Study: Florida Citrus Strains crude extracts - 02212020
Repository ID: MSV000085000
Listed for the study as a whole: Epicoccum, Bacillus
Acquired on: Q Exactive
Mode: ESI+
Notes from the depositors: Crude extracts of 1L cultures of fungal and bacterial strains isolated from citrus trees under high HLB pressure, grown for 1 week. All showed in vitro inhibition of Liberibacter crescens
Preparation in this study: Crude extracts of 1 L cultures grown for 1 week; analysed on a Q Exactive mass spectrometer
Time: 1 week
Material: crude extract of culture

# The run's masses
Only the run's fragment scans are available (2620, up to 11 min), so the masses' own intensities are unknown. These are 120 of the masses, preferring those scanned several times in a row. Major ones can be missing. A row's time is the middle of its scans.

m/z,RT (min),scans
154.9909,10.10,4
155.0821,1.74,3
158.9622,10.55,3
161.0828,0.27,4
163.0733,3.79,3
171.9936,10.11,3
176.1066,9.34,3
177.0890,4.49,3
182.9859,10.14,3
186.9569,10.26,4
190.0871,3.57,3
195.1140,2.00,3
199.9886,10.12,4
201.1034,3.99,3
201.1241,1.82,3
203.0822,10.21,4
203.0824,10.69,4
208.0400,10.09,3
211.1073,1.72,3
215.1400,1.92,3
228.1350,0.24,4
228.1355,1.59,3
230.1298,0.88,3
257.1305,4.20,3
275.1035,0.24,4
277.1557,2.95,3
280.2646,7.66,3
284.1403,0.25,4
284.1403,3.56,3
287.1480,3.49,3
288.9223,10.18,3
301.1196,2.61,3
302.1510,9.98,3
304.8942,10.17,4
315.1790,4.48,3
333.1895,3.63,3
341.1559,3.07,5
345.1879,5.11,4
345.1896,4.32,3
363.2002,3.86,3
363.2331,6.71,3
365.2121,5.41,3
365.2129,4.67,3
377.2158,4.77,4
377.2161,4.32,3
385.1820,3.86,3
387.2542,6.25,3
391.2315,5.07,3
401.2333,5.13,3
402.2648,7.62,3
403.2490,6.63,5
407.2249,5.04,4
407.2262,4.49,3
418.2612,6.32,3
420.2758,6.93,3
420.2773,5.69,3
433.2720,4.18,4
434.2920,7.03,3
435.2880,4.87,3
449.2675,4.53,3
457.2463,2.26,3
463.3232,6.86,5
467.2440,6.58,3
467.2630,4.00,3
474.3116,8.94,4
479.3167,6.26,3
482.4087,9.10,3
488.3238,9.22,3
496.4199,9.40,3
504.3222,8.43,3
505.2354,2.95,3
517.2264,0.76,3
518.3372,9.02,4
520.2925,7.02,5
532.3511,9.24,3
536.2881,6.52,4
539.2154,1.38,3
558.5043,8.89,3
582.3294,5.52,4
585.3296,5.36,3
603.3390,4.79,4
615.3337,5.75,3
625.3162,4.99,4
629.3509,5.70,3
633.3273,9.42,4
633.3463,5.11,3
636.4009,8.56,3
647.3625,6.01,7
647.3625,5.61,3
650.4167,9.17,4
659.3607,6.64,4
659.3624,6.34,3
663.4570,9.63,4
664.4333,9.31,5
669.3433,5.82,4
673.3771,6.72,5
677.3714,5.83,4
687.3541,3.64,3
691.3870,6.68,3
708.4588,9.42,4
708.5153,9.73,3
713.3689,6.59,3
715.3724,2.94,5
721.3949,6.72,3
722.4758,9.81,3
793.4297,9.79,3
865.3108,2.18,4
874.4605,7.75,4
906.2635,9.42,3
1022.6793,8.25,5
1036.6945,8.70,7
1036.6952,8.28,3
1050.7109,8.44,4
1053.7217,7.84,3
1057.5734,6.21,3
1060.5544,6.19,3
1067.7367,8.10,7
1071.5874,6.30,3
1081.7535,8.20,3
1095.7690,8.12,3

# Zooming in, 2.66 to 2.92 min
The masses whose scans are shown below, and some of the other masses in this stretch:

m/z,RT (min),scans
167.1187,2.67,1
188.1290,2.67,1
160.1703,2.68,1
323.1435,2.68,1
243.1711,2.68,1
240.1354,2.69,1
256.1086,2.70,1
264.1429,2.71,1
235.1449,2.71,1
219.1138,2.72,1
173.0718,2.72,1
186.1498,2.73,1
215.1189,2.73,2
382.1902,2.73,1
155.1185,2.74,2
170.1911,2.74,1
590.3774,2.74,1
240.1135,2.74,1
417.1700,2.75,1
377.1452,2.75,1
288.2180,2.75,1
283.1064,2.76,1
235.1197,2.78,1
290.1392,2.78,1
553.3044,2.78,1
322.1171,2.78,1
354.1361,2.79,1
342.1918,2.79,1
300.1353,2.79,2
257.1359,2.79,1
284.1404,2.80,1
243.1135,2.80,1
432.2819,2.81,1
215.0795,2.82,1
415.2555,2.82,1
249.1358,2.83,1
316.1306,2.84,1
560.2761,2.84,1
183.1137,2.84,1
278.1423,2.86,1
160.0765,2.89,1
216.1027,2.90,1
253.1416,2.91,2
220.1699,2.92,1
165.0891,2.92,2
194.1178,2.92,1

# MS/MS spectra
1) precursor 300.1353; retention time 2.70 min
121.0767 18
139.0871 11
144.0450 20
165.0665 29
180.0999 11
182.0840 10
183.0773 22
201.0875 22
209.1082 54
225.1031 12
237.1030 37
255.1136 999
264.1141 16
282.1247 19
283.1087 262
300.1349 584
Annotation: Likely formula C16H17N3O3 ([M+H]+, ion C16H18N3O3+). (p = 0.90).
Structure candidates for C16H17N3O3 [M+H]+, most likely first: 0.50 O=C1C2CC3(O)c4ccccc4NC3N2C(=O)C2CCCN12; 0.04 O=C1C(CC23OC2Nc2ccccc23)N=C(O)C2CCCN12 (in silico); 0.46 not listed
Peaks: 300.1349 = C16H18N3O3+ precursor; 283.1087 = C16H15N2O3+ (NH3 lost); 255.1136 = C15H15N2O2+ (CH3NO lost); 209.1082 = C14H13N2+ (C2H5NO3 lost)

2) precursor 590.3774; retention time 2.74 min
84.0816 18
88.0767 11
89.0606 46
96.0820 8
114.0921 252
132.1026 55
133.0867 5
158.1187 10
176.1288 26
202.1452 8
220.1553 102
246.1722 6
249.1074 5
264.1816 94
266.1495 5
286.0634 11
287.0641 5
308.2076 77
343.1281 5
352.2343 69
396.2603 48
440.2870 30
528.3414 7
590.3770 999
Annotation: Tentative composition C26H56NO13+. (p = 0.53).
Structure candidates for C26H55NO13 [M+H]+, most likely first: 0.06 OCCOCCOCCOCCOCCOCCNCCOCCOCCOCCOCCOCCOCCO; 0.05 NCCOCCOCCOCCOCCOCCOCCOCCOCCOCCOCCOCCOCCO; 0.89 not listed
Peaks: 590.3770 = C26H56NO13+ precursor; 440.2870 = C20H42NO9+; 396.2603 = C18H38NO8+; 352.2343 = C16H34NO7+; 308.2076 = C14H30NO6+; 264.1816 = C12H26NO5+; 220.1553 = C10H22NO4+; 176.1288 = C8H18NO3+; 132.1026 = C6H14NO2+; 114.0921 = C6H12NO+; 89.0606 = C4H9O2+; 88.0767 = C4H10NO+; 84.0816 = C5H10N+

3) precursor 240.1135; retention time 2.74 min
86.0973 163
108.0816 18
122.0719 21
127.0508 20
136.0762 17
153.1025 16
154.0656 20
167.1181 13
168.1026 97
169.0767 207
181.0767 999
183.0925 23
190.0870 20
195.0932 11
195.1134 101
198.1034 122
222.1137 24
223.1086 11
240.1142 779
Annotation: Neutral losses: C2H2O to 198.1034. Fragments with one fitting formula: 86.0973 C5H12N+. Commonly read as 86.0973 (leucine or isoleucine immonium), though other structures fit. Formula candidates: C14H14N3O+, score 0.34.

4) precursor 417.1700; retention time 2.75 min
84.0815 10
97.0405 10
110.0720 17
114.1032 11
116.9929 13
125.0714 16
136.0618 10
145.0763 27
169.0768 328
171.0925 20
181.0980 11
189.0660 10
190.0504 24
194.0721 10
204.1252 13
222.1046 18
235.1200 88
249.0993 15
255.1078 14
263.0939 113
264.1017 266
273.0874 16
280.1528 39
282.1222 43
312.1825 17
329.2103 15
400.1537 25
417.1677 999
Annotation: Fragments with one fitting formula: 171.0925 C11H11N2+, 145.0763 C9H9N2+, 110.0720 C5H8N3+.

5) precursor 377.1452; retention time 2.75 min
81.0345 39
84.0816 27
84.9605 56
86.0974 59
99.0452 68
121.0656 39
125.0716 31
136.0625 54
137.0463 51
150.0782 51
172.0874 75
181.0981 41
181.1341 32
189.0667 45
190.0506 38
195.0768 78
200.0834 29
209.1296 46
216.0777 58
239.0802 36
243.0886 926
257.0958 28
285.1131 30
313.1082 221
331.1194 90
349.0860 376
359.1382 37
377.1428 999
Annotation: Fragments with one fitting formula: 172.0874 C10H10N3+, 150.0782 C6H8N5+, 137.0463 C5H5N4O+, 136.0625 C5H6N5+, 86.0974 C5H12N+.

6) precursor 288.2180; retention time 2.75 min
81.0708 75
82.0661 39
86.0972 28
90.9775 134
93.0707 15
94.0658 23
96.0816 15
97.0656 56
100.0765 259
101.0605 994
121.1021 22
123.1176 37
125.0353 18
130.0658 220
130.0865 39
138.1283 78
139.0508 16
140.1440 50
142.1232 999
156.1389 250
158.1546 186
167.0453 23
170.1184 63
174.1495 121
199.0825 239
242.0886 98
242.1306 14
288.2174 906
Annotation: The ion is C15H30NO4+. (p = 0.97).
Peaks: 288.2174 = C15H30NO4+ precursor; 174.1495 = C9H20NO2+; 170.1184 = C9H16NO2+; 158.1546 = C9H20NO+; 156.1389 = C9H18NO+; 142.1232 = C8H16NO+; 140.1440 = C9H18N+; 138.1283 = C9H16N+; 130.0658 = C9H8N+; 101.0605 = C5H9O2+; 100.0765 = C5H10NO+; 97.0656 = C6H9O+; 81.0708 = C6H9+

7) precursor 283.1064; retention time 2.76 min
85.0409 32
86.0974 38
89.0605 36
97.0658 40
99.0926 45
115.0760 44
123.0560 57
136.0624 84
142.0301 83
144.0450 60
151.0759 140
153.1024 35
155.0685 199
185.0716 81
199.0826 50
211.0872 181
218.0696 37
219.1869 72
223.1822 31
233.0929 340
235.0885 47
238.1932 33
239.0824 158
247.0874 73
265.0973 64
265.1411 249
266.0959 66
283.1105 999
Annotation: Fragments with one fitting formula: 136.0624 C5H6N5+, 123.0560 C6H7N2O+, 115.0760 C6H11O2+, 99.0926 C5H11N2+, 97.0658 C6H9O+, 89.0605 C4H9O2+, 86.0974 C5H12N+. Commonly read as 136.0624 (protonated adenine), though other structures fit.

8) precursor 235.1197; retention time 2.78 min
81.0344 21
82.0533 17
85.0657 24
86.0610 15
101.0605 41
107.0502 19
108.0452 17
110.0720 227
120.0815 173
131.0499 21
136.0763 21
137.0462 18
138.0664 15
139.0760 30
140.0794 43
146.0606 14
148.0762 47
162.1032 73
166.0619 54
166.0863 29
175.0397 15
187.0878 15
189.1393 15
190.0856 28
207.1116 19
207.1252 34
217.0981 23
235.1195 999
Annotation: Tentatively Cyclo(his-pro), O=C1C(Cc2cnc[nH]2)N=C(O)C2CCCN12 (C11H14N4O2, [M+H]+). (p = 0.61). Likely class: Carboxylic acids and derivatives.
Structure candidates for C11H14N4O2 [M+H]+, most likely first: 0.61 Cyclo(his-pro), O=C1C(Cc2cnc[nH]2)N=C(O)C2CCCN12; 0.39 not listed
Peaks: 235.1195 = C11H15N4O2+ precursor; 207.1252 = C10H15N4O+ (CO lost); 190.0856 = C9H10N4O+•; 166.0863 = C9H12NO2+ (C2H3N3 lost); 166.0619 = C7H8N3O2+ (C4H7N lost); 162.1032 = C9H12N3+ (C2H3NO2 lost); 148.0762 = C9H10NO+ (C2H5N3O lost); 146.0606 = C9H8NO+ (C2H7N3O lost); 139.0760 = C8H11O2+ (C3H4N4 lost); 138.0664 = C6H8N3O+ (C5H7NO lost); 137.0462 = C5H5N4O+ (C6H10O lost); 136.0763 = C8H10NO+ (C3H5N3O lost); 131.0499 = C9H7O+; 120.0815 = C8H10N+; 110.0720 = C5H8N3+; 108.0452 = C6H6NO+; 107.0502 = C7H7O+; 101.0605 = C5H9O2+; 86.0610 = C4H8NO+; 85.0657 = C5H9O+; 81.0344 = C5H5O+

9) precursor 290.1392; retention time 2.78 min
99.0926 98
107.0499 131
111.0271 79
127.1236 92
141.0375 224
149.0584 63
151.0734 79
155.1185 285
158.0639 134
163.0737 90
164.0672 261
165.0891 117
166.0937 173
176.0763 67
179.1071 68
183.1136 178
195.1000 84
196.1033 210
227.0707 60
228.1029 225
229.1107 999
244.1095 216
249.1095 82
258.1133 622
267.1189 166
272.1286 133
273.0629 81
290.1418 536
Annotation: Tentative composition C16H20NO4+. (p = 0.81).
Peaks: 290.1418 = C16H20NO4+ precursor; 272.1286 = C16H18NO3+ (H2O lost); 258.1133 = C15H16NO3+ (CH4O lost); 229.1107 = C14H15NO2+•; 228.1029 = C14H14NO2+ (C2H6O2 lost); 227.0707 = C14H11O3+; 179.1071 = C11H15O2+; 107.0499 = C7H7O+

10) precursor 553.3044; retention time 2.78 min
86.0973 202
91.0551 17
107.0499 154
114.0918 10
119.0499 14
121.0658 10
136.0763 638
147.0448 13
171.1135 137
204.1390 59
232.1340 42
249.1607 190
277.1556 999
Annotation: The ion is C30H41N4O6+. (p = 0.99). Likely class: Carboxylic acids and derivatives.
Peaks: 277.1556 = C15H21N2O3+; 249.1607 = C14H21N2O2+; 232.1340 = C14H18NO2+; 204.1390 = C13H18NO+; 171.1135 = C8H15N2O2+; 136.0763 = C8H10NO+; 107.0499 = C7H7O+; 86.0973 = C5H12N+

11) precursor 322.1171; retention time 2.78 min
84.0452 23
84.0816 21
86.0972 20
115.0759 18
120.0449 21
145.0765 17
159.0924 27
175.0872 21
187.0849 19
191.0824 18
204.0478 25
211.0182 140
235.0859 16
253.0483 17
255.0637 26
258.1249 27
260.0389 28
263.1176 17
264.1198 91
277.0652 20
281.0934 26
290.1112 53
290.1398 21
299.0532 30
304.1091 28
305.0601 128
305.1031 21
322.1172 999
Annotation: Appears at about the same time as scan 1, and together they fit one molecule, C16H17N3O3, as [M+H]+ there and [M+Na]+ here. The ion is then C16H17N3NaO3+.

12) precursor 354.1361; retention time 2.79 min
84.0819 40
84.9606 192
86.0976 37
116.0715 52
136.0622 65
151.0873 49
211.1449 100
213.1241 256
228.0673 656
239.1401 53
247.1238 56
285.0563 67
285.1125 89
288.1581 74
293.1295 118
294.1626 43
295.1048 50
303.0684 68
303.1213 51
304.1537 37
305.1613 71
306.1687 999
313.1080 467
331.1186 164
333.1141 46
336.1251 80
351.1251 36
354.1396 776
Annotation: Fragments with one fitting formula: 136.0622 C5H6N5+, 116.0715 C5H10NO2+.

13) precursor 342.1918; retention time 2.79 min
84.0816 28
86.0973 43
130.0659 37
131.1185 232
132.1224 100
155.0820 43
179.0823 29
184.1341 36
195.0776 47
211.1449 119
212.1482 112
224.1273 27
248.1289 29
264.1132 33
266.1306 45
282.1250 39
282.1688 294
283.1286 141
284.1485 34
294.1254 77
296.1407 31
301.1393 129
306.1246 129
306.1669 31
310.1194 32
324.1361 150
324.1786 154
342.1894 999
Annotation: Fragments with one fitting formula: 155.0820 C7H11N2O2+, 131.1185 C6H15N2O+, 130.0659 C9H8N+, 86.0973 C5H12N+, 84.0816 C5H10N+.

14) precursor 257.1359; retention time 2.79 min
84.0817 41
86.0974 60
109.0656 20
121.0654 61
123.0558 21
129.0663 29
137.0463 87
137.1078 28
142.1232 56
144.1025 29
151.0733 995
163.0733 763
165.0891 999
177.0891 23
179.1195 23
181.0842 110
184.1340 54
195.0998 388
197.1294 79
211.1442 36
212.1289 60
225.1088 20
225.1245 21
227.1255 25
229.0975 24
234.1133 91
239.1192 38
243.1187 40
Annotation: Tentative composition C9H17N6O3+. (p = 0.64).
Structure candidates for C9H16N6O3 [M+H]+, most likely first: 0.11 COCNc1nc(NCC=O)nc(NCOC)n1; 0.05 N-[4,6-bis(methoxymethylamino)-1,3,5-triazin-2-yl]acetamide, COCNc1nc(NCOC)nc(NC(C)=O)n1; 0.84 not listed
Peaks: 195.0998 = C7H11N6O+ (C2H6O2 lost); 181.0842 = C6H9N6O+ (C3H8O2 lost); 165.0891 = C6H9N6+ (C3H8O3 lost); 163.0733 = C6H7N6+; 137.0463 = C5H5N4O+; 86.0974 = C5H12N+; 84.0817 = C5H10N+

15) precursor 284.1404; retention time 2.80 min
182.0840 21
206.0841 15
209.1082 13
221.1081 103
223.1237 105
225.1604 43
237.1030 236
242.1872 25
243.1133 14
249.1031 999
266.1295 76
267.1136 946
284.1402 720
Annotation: Likely formula C16H17N3O2 ([M+H]+, ion C16H18N3O2+). (p = 0.94).
Peaks: 284.1402 = C16H18N3O2+ precursor; 267.1136 = C16H15N2O2+ (NH3 lost); 266.1295 = C16H16N3O+ (H2O lost); 249.1031 = C16H13N2O+ (H2O + NH3 lost); 237.1030 = C15H13N2O+ (CH5NO lost); 223.1237 = C15H15N2+ (CH3NO2 lost); 221.1081 = C15H13N2+ (CH5NO2 lost)

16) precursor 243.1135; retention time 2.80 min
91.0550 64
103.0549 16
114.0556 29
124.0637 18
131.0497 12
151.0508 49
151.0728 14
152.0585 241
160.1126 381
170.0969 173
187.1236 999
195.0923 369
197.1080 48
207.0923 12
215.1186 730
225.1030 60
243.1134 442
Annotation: The ion is C14H15N2O2+. (p = 0.99).
Peaks: 243.1134 = C14H15N2O2+ precursor; 225.1030 = C14H13N2O+ (H2O lost); 215.1186 = C13H15N2O+ (CO lost); 197.1080 = C13H13N2+ (CH2O2 lost); 195.0923 = C13H11N2+ (CH4O2 lost); 187.1236 = C12H15N2+ (C2O2 lost); 170.0969 = C12H12N+ (C2H3NO2 lost); 160.1126 = C11H14N+ (C3HNO2 lost); 152.0585 = C7H8N2O2+•; 151.0508 = C7H7N2O2+ (C7H8 lost); 91.0550 = C7H7+

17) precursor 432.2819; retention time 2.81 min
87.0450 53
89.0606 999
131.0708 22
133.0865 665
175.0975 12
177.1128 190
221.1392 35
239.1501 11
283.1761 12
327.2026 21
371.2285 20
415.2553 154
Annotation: [M+NH4]+ of C18H38O10, probably Nonaethylene glycol, OCCOCCOCCOCCOCCOCCOCCOCCOCCO. (p = 0.88). Likely class: Organooxygen compounds.
Structure candidates for C18H38O10 [M+NH4]+, most likely first: 0.88 Nonaethylene glycol, OCCOCCOCCOCCOCCOCCOCCOCCOCCO; 0.12 not listed
Peaks: 415.2553 = C18H39O10+ (NH3 lost); 177.1128 = C8H17O4+; 133.0865 = C6H13O3+; 89.0606 = C4H9O2+; 87.0450 = C4H7O2+

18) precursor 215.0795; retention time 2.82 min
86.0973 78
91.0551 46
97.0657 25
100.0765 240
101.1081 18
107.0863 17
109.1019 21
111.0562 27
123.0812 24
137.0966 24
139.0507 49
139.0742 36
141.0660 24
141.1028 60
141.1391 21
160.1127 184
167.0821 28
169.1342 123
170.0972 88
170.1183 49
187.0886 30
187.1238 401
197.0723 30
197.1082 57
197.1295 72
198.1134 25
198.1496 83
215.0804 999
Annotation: Tentative composition C10H12N2NaO2+. This ion alone may not settle the call.

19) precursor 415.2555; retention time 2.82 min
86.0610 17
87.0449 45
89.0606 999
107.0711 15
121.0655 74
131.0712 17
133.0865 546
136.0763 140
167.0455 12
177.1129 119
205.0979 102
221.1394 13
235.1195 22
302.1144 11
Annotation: Appears at about the same time as scan 17, and together they fit one molecule, C18H38O10, as [M+NH4]+ there and [M+H]+ here. Formula C18H38O10, ion [M+H]+. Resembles Nonaethylene glycol (OCCOCCOCCOCCOCCOCCOCCOCCOCCO) but not peak for peak; possibly an isomer.
Peaks: 221.1394 = C10H21O5+; 177.1129 = C8H17O4+; 133.0865 = C6H13O3+; 131.0712 = C6H11O3+; 107.0711 = C4H11O3+; 89.0606 = C4H9O2+; 87.0449 = C4H7O2+

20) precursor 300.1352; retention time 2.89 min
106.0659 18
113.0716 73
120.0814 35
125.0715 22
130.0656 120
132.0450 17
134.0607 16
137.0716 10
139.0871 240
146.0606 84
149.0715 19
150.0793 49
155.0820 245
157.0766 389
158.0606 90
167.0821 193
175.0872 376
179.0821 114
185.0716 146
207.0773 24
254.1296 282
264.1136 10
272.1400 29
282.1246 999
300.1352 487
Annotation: [M+H]+ of C16H17N3O3; a weak lead is O=C1C2CC3(O)c4ccccc4NC3N2C(=O)C2CCCN12 or something close to it. (p = 0.52).
Peaks: 300.1352 = C16H18N3O3+ precursor; 282.1246 = C16H16N3O2+ (H2O lost); 254.1296 = C15H16N3O+ (CH2O2 lost); 185.0716 = C11H9N2O+; 179.0821 = C9H11N2O2+; 175.0872 = C10H11N2O+; 167.0821 = C8H11N2O2+; 158.0606 = C10H8NO+; 157.0766 = C10H9N2+; 155.0820 = C7H11N2O2+; 146.0606 = C9H8NO+; 139.0871 = C7H11N2O+; 130.0656 = C9H8N+; 113.0716 = C5H9N2O+

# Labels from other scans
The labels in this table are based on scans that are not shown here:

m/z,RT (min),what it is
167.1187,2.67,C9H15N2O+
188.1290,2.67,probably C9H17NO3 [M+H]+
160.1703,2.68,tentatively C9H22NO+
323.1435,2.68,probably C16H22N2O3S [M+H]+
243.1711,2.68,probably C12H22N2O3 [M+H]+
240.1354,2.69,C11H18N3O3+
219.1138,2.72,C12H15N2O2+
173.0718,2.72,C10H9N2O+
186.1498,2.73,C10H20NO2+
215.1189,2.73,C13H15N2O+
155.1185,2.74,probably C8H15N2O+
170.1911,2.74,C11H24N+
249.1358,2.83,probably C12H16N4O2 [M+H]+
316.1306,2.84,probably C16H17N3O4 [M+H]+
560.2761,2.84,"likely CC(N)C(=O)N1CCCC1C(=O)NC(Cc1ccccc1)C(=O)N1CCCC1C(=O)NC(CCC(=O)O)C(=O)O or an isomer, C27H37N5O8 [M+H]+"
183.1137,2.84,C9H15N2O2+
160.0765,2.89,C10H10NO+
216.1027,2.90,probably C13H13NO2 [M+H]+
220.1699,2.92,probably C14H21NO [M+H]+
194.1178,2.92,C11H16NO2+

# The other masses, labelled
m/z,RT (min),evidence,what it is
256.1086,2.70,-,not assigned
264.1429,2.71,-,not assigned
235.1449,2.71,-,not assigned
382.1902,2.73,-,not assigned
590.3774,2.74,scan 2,tentatively C26H56NO13+
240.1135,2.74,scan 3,not assigned
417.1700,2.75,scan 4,not assigned
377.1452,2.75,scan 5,not assigned
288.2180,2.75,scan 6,C15H30NO4+
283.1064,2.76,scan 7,not assigned
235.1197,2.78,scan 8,"tentatively Cyclo(his-pro), C11H14N4O2 [M+H]+"
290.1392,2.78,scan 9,tentatively C16H20NO4+
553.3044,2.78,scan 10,C30H41N4O6+
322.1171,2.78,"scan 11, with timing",probably [M+Na]+ of the molecule that gives 300.1353 (tentatively O=C1C2CC3(O)c4ccccc4NC3N2C(=O)C2CCCN12 or an isomer)
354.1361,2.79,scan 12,not assigned
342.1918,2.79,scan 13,not assigned
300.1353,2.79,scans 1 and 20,"tentatively O=C1C2CC3(O)c4ccccc4NC3N2C(=O)C2CCCN12 or an isomer, C16H17N3O3 [M+H]+"
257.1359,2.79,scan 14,tentatively C9H17N6O3+
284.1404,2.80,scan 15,probably C16H17N3O2 [M+H]+
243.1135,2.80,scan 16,C14H15N2O2+
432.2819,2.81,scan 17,"likely Nonaethylene glycol, C18H38O10 [M+NH4]+, usually a lab contaminant"
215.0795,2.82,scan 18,tentatively C10H12N2NaO2+
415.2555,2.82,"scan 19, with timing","probably [M+H]+ of the molecule that gives 432.2819 (likely Nonaethylene glycol), usually a lab contaminant"
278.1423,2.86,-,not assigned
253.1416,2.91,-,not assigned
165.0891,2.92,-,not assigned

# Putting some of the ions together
- At 2.79 min, 2 masses probably come from one molecule, tentatively O=C1C2CC3(O)c4ccccc4NC3N2C(=O)C2CCCN12 or an isomer (C16H17N3O3): 300.1353 [M+H]+ and 322.1171 [M+Na]+.
- At 2.81 min, 2 masses probably come from one molecule, likely Nonaethylene glycol (C18H38O10), usually a lab contaminant: 432.2819 [M+NH4]+ and 415.2555 [M+H]+.